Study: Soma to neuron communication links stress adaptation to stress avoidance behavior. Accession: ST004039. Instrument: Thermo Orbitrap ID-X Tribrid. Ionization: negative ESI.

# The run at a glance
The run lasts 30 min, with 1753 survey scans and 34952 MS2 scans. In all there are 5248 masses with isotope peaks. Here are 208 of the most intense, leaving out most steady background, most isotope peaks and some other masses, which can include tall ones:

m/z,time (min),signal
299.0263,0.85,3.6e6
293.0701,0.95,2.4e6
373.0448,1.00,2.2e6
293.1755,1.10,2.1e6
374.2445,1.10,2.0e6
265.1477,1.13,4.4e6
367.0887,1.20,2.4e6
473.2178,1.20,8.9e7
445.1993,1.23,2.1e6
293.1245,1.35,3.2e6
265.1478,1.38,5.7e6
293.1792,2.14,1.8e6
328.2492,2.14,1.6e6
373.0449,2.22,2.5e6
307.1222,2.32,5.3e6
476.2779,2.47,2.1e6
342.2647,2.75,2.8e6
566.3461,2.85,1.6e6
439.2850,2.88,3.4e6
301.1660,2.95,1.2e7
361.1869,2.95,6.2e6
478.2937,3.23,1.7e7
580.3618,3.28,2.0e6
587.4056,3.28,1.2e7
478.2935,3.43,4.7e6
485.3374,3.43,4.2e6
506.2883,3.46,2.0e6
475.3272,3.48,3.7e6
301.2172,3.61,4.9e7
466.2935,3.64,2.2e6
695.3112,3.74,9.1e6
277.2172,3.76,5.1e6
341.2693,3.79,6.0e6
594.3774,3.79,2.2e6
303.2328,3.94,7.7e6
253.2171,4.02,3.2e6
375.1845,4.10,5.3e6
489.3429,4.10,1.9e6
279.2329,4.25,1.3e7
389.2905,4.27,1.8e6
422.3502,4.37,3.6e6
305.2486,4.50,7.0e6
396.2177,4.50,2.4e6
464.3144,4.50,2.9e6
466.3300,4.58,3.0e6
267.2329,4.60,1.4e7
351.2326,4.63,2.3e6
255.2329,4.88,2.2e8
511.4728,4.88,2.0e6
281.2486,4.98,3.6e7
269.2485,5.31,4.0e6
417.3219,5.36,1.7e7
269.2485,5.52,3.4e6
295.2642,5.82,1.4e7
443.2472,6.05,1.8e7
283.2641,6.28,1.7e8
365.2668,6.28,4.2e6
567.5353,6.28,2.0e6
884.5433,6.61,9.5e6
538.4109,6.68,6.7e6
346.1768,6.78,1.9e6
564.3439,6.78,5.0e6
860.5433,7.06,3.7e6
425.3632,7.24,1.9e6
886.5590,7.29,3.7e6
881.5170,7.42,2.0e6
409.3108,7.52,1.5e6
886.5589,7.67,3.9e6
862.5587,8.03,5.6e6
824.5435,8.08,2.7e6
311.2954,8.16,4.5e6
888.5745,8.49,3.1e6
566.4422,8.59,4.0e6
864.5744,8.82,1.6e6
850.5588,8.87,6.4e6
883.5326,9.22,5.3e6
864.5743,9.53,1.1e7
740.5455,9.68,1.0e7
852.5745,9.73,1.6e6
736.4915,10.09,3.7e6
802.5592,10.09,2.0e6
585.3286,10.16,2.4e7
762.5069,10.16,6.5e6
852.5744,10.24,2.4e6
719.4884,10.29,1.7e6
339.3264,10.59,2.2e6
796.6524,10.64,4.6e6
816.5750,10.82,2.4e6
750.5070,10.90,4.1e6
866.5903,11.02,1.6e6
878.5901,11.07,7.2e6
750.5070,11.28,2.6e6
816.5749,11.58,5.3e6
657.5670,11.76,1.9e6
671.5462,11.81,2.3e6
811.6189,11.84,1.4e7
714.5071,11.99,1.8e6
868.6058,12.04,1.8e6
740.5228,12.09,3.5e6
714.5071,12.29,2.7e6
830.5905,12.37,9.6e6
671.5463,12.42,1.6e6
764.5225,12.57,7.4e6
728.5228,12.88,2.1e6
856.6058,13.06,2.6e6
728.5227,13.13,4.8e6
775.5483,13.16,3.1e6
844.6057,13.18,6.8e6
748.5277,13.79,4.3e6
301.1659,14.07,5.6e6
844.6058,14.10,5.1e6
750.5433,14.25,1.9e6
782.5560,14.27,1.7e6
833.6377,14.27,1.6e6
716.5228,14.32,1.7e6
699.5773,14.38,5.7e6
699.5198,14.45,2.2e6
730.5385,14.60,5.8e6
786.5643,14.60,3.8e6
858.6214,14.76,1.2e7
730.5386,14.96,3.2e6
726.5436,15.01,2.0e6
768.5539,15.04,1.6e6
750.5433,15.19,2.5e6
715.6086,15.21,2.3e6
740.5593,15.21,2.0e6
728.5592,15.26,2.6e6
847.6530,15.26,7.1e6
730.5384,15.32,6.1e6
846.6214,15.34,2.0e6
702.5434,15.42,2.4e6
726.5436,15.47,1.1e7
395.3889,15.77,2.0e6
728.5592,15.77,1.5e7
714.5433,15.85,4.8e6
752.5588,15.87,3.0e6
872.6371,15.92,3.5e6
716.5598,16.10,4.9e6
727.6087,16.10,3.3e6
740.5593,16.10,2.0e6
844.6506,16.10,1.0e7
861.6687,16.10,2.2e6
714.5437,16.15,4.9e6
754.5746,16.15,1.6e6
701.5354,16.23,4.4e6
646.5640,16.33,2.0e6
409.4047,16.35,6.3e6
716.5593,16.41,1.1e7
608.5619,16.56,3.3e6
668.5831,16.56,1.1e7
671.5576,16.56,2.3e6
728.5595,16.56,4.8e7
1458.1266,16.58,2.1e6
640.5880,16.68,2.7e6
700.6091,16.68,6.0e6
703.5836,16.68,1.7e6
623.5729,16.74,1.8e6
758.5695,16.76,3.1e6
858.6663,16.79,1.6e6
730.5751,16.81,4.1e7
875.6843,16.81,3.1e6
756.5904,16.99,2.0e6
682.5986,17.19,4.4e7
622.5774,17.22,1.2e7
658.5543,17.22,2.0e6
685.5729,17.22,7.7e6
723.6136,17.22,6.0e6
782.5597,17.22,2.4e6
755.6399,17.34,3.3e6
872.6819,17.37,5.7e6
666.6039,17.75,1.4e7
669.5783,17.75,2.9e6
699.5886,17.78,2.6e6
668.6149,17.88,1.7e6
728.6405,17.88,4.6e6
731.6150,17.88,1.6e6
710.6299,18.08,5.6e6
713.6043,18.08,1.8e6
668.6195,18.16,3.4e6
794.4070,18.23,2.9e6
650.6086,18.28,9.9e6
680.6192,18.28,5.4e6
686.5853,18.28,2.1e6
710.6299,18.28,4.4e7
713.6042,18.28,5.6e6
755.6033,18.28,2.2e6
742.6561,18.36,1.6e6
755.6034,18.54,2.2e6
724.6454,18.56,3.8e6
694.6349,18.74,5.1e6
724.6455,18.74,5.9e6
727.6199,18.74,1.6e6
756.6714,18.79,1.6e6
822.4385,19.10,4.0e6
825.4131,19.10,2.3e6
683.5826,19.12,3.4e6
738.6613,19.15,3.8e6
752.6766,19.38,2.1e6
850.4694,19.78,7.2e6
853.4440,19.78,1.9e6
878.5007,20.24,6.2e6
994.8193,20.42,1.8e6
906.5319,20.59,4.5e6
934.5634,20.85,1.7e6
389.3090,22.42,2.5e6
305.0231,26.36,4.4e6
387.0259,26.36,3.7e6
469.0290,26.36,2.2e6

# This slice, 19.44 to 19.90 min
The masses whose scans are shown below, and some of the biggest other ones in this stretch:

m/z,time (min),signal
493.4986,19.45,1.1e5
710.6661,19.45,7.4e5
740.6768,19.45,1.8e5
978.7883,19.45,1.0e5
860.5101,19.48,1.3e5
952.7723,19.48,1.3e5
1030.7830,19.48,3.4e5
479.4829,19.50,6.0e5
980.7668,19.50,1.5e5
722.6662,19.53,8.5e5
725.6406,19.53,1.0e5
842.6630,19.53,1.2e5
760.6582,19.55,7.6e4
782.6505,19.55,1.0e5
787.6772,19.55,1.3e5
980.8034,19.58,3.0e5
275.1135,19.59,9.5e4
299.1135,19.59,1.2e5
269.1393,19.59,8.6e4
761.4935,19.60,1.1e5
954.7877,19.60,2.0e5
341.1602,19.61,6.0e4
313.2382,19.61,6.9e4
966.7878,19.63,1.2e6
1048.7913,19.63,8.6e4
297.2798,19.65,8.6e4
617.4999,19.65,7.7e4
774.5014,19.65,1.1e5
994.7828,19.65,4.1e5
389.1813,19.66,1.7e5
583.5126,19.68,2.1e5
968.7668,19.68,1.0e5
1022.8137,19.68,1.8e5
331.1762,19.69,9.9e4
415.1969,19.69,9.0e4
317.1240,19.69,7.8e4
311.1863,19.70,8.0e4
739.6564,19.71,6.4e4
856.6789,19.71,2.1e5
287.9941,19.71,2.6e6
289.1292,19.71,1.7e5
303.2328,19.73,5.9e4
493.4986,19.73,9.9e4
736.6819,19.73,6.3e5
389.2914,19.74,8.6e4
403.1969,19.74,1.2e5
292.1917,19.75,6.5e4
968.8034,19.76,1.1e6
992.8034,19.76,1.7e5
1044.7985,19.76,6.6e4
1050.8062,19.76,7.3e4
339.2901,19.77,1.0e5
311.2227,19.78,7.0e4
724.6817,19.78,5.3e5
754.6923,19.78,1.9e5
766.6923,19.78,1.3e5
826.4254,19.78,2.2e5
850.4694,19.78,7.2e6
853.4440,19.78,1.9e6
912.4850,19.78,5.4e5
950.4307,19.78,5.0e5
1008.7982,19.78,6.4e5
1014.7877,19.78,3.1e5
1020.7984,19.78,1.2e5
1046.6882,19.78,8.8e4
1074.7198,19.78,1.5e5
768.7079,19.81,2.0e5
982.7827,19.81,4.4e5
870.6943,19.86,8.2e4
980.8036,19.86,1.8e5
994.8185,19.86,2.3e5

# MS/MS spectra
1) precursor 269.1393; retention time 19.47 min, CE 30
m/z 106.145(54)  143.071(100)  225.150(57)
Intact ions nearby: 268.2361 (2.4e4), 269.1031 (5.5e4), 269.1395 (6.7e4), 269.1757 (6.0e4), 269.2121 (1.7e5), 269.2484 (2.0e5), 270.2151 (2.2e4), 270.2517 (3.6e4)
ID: The ion is C14H21O5-.
Peak assignments: 225.150: C13H21O3- loss of CO2 | 143.071: C7H11O3-

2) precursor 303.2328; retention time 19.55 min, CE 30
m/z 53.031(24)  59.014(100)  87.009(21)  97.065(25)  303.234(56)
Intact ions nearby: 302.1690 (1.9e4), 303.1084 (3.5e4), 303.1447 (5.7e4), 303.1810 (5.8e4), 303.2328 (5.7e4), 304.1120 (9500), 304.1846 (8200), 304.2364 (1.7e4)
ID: The ion is C20H31O2-. Likely class: Prenol lipids. Possibly formed in the source.
Peak assignments: 303.234: C20H31O2- precursor | 97.065: C6H9O- | 59.014: C2H3O2-

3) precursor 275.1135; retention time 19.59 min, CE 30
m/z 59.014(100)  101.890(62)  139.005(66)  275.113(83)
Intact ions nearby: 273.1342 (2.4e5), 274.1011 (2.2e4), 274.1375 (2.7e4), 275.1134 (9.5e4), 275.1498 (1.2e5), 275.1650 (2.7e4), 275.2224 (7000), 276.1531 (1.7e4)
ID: Ion formula probably C12H19O7-. A better scan would help confirm this. The spectrum may be mixed.
Peak assignments: 275.113: C12H19O7- precursor | 59.014: C2H3O2-

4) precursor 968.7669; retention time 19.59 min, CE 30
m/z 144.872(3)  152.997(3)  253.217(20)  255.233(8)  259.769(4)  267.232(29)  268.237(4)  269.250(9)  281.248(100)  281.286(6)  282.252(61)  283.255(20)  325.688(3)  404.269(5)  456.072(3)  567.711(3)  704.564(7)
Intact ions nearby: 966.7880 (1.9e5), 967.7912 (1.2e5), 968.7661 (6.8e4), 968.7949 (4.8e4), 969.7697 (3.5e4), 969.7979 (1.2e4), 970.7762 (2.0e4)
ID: Ion C56H107NO9P-, likely [M-H]- of C56H108NO9P; structure open. A better scan would help confirm this.
Peak assignments: 281.286: C19H37O- | 281.248: C18H33O2- | 267.232: C17H31O2- | 255.233: C16H31O2- | 253.217: C16H29O2-

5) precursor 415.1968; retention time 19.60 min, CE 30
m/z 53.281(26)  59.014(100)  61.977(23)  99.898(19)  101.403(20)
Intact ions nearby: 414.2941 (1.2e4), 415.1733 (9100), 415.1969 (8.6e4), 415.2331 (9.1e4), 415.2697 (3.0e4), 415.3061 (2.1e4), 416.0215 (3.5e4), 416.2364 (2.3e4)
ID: Ion formula probably C20H31O9-. The spectrum may be mixed.
Peak assignments: 59.014: C2H3O2-

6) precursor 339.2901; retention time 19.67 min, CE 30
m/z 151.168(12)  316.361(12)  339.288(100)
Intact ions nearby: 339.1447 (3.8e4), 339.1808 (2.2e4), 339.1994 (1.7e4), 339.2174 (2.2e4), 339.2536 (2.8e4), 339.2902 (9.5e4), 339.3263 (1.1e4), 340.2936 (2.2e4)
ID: Ion formula probably C21H39O3-. A better scan would help confirm this. The spectrum may be mixed.

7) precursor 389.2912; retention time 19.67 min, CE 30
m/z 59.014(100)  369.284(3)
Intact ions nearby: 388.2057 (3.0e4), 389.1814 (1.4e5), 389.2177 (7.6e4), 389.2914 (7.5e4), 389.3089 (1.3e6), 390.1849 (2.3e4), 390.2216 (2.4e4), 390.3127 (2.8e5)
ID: Ranked ion formulas (unconfirmed): C21H41O6- 0.29. The spectrum may be mixed.

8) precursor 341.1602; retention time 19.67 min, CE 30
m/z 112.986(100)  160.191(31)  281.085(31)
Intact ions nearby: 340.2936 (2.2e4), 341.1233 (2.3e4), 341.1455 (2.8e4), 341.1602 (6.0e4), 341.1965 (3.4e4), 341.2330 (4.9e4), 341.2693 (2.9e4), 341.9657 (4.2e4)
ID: Ion formula probably C17H25O7-. A better scan would help confirm this. Some main peaks are unassigned, so the spectrum may be mixed. The spectrum may be mixed.

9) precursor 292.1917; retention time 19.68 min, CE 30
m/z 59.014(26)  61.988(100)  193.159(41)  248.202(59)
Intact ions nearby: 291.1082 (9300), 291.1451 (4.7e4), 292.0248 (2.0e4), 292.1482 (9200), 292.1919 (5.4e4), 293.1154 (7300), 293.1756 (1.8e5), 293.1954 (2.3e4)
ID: Ion formula probably C17H26NO3-. This ion alone may not settle the call.
Peak assignments: 248.202: C16H26NO- loss of CO2 | 193.159: C13H21O- loss of C4H5NO2 | 59.014: C2H3O2-

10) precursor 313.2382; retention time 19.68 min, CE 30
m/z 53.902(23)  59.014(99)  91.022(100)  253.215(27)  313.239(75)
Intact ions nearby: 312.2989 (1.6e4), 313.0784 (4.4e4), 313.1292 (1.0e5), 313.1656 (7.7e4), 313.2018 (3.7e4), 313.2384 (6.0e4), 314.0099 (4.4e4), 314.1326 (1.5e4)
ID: The ion is C18H33O4-. The spectrum may be mixed.

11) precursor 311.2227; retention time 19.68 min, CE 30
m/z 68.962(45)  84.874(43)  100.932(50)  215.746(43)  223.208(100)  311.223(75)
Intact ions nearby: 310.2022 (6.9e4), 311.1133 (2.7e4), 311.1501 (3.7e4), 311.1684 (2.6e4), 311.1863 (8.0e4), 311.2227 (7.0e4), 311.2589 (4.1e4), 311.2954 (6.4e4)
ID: Ion formula probably C18H31O4-. The spectrum may be mixed.

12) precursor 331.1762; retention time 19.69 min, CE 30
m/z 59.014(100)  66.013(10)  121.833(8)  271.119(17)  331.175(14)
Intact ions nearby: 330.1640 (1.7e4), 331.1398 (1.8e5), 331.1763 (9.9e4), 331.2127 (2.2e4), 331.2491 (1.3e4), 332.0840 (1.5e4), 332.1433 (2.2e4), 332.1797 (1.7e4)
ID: The ion is C16H27O7-. A better scan would help confirm this. The spectrum may be mixed.
Peak assignments: 331.175: C16H27O7- precursor | 271.119: C13H19O6- loss of C3H8O | 59.014: C2H3O2-

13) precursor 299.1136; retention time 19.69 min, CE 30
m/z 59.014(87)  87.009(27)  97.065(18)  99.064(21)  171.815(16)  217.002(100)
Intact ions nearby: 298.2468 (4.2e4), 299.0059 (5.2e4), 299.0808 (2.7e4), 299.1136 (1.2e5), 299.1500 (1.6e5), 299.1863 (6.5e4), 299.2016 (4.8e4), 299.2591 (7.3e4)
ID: Ion formula probably C14H19O7-. A better scan would help confirm this. The spectrum may be mixed.

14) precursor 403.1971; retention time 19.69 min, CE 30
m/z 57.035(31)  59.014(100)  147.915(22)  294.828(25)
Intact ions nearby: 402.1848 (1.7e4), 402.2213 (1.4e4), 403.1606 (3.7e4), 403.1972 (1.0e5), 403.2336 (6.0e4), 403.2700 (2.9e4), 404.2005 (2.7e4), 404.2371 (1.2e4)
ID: The ion is C19H31O9-. A better scan would help confirm this. The spectrum may be mixed.
Peak assignments: 59.014: C2H3O2- | 57.035: C3H5O-

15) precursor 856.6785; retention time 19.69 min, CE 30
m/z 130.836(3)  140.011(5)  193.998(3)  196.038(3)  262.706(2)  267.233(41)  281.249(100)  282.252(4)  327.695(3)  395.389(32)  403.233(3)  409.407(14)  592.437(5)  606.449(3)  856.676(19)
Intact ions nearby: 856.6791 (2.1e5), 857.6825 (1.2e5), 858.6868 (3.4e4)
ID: PE 18:1_26:0, C49H96NO8P, [M-H]-; phosphatidylethanolamine by its class-specific fragments. Double-bond positions are not determined.
Peak assignments: 856.676: C49H95NO8P- precursor | 395.389: C26H51O2- | 281.249: C18H33O2- | 267.233: C17H31O2- | 140.011: C2H7NO4P-

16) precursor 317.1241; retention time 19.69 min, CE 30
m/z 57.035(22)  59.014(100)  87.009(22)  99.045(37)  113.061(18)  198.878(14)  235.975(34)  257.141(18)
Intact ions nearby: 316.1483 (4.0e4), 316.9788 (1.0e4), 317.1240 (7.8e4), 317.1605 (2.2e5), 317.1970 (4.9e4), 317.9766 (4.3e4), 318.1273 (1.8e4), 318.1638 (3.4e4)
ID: The ion is C14H21O8-. A better scan would help confirm this. The spectrum may be mixed.
Peak assignments: 113.061: C6H9O2- | 99.045: C5H7O2- | 87.009: C3H3O3- | 59.014: C2H3O2- | 57.035: C3H5O-

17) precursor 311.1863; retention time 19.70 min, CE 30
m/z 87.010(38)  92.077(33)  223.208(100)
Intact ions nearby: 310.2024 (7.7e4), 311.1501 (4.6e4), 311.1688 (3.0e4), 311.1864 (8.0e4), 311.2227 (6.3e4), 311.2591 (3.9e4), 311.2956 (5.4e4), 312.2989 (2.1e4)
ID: The ion is C17H27O5-. A better scan would help confirm this. The spectrum may be mixed.

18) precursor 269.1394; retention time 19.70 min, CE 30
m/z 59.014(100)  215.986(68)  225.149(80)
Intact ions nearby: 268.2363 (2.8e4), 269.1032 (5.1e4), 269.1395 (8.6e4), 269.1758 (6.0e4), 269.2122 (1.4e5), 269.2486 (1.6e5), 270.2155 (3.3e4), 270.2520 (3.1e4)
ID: Ion formula probably C14H21O5-. A better scan would help confirm this. The spectrum may be mixed.
Peak assignments: 225.149: C13H21O3- loss of CO2 | 59.014: C2H3O2-

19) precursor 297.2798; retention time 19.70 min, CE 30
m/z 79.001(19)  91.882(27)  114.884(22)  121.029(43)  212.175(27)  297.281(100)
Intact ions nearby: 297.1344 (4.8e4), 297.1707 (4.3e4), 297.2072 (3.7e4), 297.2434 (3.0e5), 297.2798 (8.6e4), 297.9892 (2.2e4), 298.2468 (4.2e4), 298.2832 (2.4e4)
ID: Ion formula probably C19H37O2-. A better scan would help confirm this. The spectrum may be mixed.

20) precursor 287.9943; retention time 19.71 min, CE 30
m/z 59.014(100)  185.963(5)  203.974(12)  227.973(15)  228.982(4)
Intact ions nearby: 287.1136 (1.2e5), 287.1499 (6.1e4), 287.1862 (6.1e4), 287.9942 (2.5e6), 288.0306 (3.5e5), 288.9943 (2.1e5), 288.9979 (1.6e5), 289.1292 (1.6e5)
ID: Ranked ion formulas (unconfirmed): C6H11NO8PS- 0.87. The first would be C6H12NO8PS as [M-H]-. Assuming C6H11NO8PS-: assigned ions: 227.973 C4H7NO6PS-, 203.974 C2H7NO6PS-, 185.963 C2H5NO5PS-, 59.014 C2H3O2-. Mass differences fit C2H4O2 to 227.973.

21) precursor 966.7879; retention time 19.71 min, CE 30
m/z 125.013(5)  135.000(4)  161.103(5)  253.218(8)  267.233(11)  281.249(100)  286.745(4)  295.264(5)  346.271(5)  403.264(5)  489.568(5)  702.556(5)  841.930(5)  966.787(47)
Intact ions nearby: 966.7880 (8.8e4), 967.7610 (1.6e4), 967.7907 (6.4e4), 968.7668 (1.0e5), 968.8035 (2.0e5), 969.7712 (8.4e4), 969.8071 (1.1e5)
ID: Ion C57H109NO8P-, likely [M-H]- of C57H110NO8P; structure open. Likely class: Glycerophospholipids.
Peak assignments: 966.787: C57H109NO8P- precursor | 403.264: C28H35O2- | 295.264: C19H35O2- | 281.249: C18H33O2- | 267.233: C17H31O2- | 253.218: C16H29O2-
Candidates for C57H110NO8P [M-H]-, with the chance of each: CCCCCCCCC=CCCCCCCCC(=O)OC(COC=CCCCCCCCCCCCCCCCC)COP(=O)(O)OCCNC(=O)CCCCCCCCCCCCCCC 0.12 | CCCCCCCCCCCC=CCCCCC(=O)OC(COC=CCCCCCCCCCCCCCC)COP(=O)(O)OCCNC(=O)CCCCCCCCCCCCCCCCC 0.07 | CCCCCCCCC=CCCCCCCCC(=O)OC(COC=CCCCCCCCCCCCCCCCCCCCCCCCCCC)COP(=O)(O)OCCNC(=O)CCCCC 0.04 | CCCCCCCCC=CCCCCCCCC(=O)OC(COC=CCCCCCCCCCCCCCCCCCCCC)COP(=O)(O)OCCNC(=O)CCCCCCCCCCC 0.03 | CCCCCCC=CCCCCCCCC(=O)OC(COCCCCCCCCCCCCCCCCCC)COP(=O)(O)OCCNC(=O)CCCCCCCC=CCCCCCCCC 0.03 | other 0.71

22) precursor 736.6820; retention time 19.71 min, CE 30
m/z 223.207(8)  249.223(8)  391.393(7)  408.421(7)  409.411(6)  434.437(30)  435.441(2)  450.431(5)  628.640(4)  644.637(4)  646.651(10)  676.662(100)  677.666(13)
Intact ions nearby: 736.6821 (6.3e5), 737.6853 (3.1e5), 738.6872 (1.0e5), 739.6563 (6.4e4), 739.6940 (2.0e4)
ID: Ion C46H90NO5-, likely [M+CH3COO]- of C44H87NO3; structure open. Likely class: Sphingolipids.
Peak assignments: 676.662: C44H86NO3- loss of C2H4O2 | 646.651: C43H84NO2- loss of C3H6O3 | 644.637: C43H82NO2- loss of C3H8O3 | 450.431: C29H56NO2- | 434.437: C29H56NO- | 408.421: C27H54NO- | 249.223: C17H29O- | 223.207: C15H27O-

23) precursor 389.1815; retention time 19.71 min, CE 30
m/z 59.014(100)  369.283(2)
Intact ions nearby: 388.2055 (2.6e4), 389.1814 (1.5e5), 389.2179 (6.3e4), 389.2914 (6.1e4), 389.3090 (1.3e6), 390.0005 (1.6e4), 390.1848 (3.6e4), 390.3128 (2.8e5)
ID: Ion formula probably C18H29O9-. The spectrum may be mixed.
Peak assignments: 59.014: C2H3O2-

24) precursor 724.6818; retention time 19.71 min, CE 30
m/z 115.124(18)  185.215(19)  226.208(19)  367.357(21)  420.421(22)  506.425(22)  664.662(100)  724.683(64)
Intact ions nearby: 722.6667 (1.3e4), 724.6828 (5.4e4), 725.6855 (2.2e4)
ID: Likely the lipid Cer 43:0;O2 (C43H87NO3, [M+CH3COO]-).
Peak assignments: 724.683: C45H90NO5- precursor | 664.662: C43H86NO3- loss of C2H4O2 | 420.421: C28H54NO- | 367.357: C24H47O2-

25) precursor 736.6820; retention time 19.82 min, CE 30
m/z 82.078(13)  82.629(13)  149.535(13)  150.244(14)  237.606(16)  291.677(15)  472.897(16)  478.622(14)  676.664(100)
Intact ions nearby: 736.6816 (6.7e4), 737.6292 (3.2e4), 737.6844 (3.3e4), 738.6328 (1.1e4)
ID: The ion is C46H90NO5-.

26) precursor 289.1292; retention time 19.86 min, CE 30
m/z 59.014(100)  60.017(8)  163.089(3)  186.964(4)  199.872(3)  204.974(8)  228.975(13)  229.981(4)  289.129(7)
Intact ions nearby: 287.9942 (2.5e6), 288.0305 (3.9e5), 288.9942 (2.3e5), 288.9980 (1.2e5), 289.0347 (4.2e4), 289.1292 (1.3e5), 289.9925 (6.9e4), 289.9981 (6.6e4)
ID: Ion formula probably C13H21O7-. This ion alone may not settle the call. The spectrum may be mixed.
Peak assignments: 289.129: C13H21O7- precursor | 59.014: C2H3O2-

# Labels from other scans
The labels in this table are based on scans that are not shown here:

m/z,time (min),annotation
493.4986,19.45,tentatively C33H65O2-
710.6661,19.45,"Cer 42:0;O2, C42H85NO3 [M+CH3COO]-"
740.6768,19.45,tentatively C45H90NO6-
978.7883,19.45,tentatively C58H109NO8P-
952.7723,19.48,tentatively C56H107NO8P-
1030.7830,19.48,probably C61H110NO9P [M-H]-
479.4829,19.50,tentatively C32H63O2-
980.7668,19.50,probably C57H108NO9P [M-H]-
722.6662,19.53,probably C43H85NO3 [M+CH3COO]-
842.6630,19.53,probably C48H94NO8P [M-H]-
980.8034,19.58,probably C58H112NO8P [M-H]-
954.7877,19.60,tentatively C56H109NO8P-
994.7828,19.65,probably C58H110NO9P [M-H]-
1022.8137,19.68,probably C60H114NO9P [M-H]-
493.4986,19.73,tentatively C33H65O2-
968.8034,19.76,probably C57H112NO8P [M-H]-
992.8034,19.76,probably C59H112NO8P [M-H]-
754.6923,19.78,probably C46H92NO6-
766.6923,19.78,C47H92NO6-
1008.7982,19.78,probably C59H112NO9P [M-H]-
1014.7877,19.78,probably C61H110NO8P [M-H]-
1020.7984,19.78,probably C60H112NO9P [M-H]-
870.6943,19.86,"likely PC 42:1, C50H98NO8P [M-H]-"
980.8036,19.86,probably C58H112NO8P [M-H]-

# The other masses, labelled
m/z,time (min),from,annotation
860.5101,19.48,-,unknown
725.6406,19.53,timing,probably [M+NO3]- of the molecule that gives 722.6662 (C43H85NO3)
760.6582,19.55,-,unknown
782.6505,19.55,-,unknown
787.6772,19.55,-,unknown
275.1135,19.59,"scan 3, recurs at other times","tentatively C12H19O7- (the spectrum may be mixed) (perhaps background, or a peak's tail)"
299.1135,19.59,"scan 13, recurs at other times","tentatively C14H19O7- (the spectrum may be mixed) (perhaps background, or a peak's tail)"
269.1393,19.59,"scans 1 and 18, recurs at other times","C14H21O5- (perhaps background, or a peak's tail)"
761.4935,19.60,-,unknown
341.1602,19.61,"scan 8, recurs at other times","tentatively C17H25O7- (the spectrum may be mixed) (perhaps background, or a peak's tail)"
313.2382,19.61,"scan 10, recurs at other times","probably C18H33O4- (the spectrum may be mixed) (perhaps background, or a peak's tail)"
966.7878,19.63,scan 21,probably C57H110NO8P [M-H]-
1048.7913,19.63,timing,probably [M-H+CH3COONa]- of the molecule that gives 966.7878 (C57H110NO8P)
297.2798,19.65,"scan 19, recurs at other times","tentatively C19H37O2- (the spectrum may be mixed) (perhaps background, or a peak's tail)"
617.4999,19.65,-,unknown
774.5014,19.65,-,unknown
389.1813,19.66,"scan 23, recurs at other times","tentatively C18H29O9- (the spectrum may be mixed) (perhaps background, or a peak's tail)"
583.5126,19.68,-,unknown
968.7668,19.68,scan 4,probably C56H108NO9P [M-H]-
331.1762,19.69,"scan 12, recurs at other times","probably C16H27O7- (the spectrum may be mixed) (perhaps background, or a peak's tail)"
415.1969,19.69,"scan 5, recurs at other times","tentatively C20H31O9- (the spectrum may be mixed) (perhaps background, or a peak's tail)"
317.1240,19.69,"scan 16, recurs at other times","probably C14H21O8- (the spectrum may be mixed) (perhaps background, or a peak's tail)"
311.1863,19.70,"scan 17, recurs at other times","probably C17H27O5- (the spectrum may be mixed) (perhaps background, or a peak's tail)"
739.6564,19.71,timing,probably [M+NO3]- of the molecule that gives 736.6819 (C44H87NO3)
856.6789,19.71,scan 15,"PE 18:1_26:0, C49H96NO8P [M-H]-"
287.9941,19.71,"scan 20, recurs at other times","unknown (perhaps background, or a peak's tail)"
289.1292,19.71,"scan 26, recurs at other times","tentatively C13H21O7- (the spectrum may be mixed) (perhaps background, or a peak's tail)"
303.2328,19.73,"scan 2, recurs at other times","C20H31O2- (perhaps background, or a peak's tail)"
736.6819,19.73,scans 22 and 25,probably C44H87NO3 [M+CH3COO]-
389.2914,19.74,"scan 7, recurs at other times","unknown (perhaps background, or a peak's tail)"
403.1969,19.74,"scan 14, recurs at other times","probably C19H31O9- (the spectrum may be mixed) (perhaps background, or a peak's tail)"
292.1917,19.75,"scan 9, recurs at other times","tentatively C17H26NO3- (perhaps background, or a peak's tail)"
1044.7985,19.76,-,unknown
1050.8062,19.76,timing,probably [M-H+CH3COONa]- of the molecule that gives 968.8034 (C57H112NO8P)
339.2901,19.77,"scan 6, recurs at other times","tentatively C21H39O3- (the spectrum may be mixed) (perhaps background, or a peak's tail)"
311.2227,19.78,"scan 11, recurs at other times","tentatively C18H31O4- (the spectrum may be mixed) (perhaps background, or a peak's tail)"
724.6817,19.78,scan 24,"likely Cer 43:0;O2, C43H87NO3 [M+CH3COO]-"
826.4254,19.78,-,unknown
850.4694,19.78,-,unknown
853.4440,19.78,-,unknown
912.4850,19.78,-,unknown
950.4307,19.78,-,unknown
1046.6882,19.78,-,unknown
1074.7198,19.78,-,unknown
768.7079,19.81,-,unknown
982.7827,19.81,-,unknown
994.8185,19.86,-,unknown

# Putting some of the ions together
- At 19.53 min, 2 masses probably come from one molecule, C43H85NO3: 722.6662 [M+CH3COO]- and 725.6406 [M+NO3]-.
- At 19.63 min, 2 masses probably come from one molecule, C57H110NO8P: 966.7878 [M-H]- and 1048.7913 [M-H+CH3COONa]-.
- At 19.73 min, 2 masses probably come from one molecule, C44H87NO3: 736.6819 [M+CH3COO]- and 739.6564 [M+NO3]-.
- At 19.76 min, 2 masses probably come from one molecule, C57H112NO8P: 968.8034 [M-H]- and 1050.8062 [M-H+CH3COONa]-.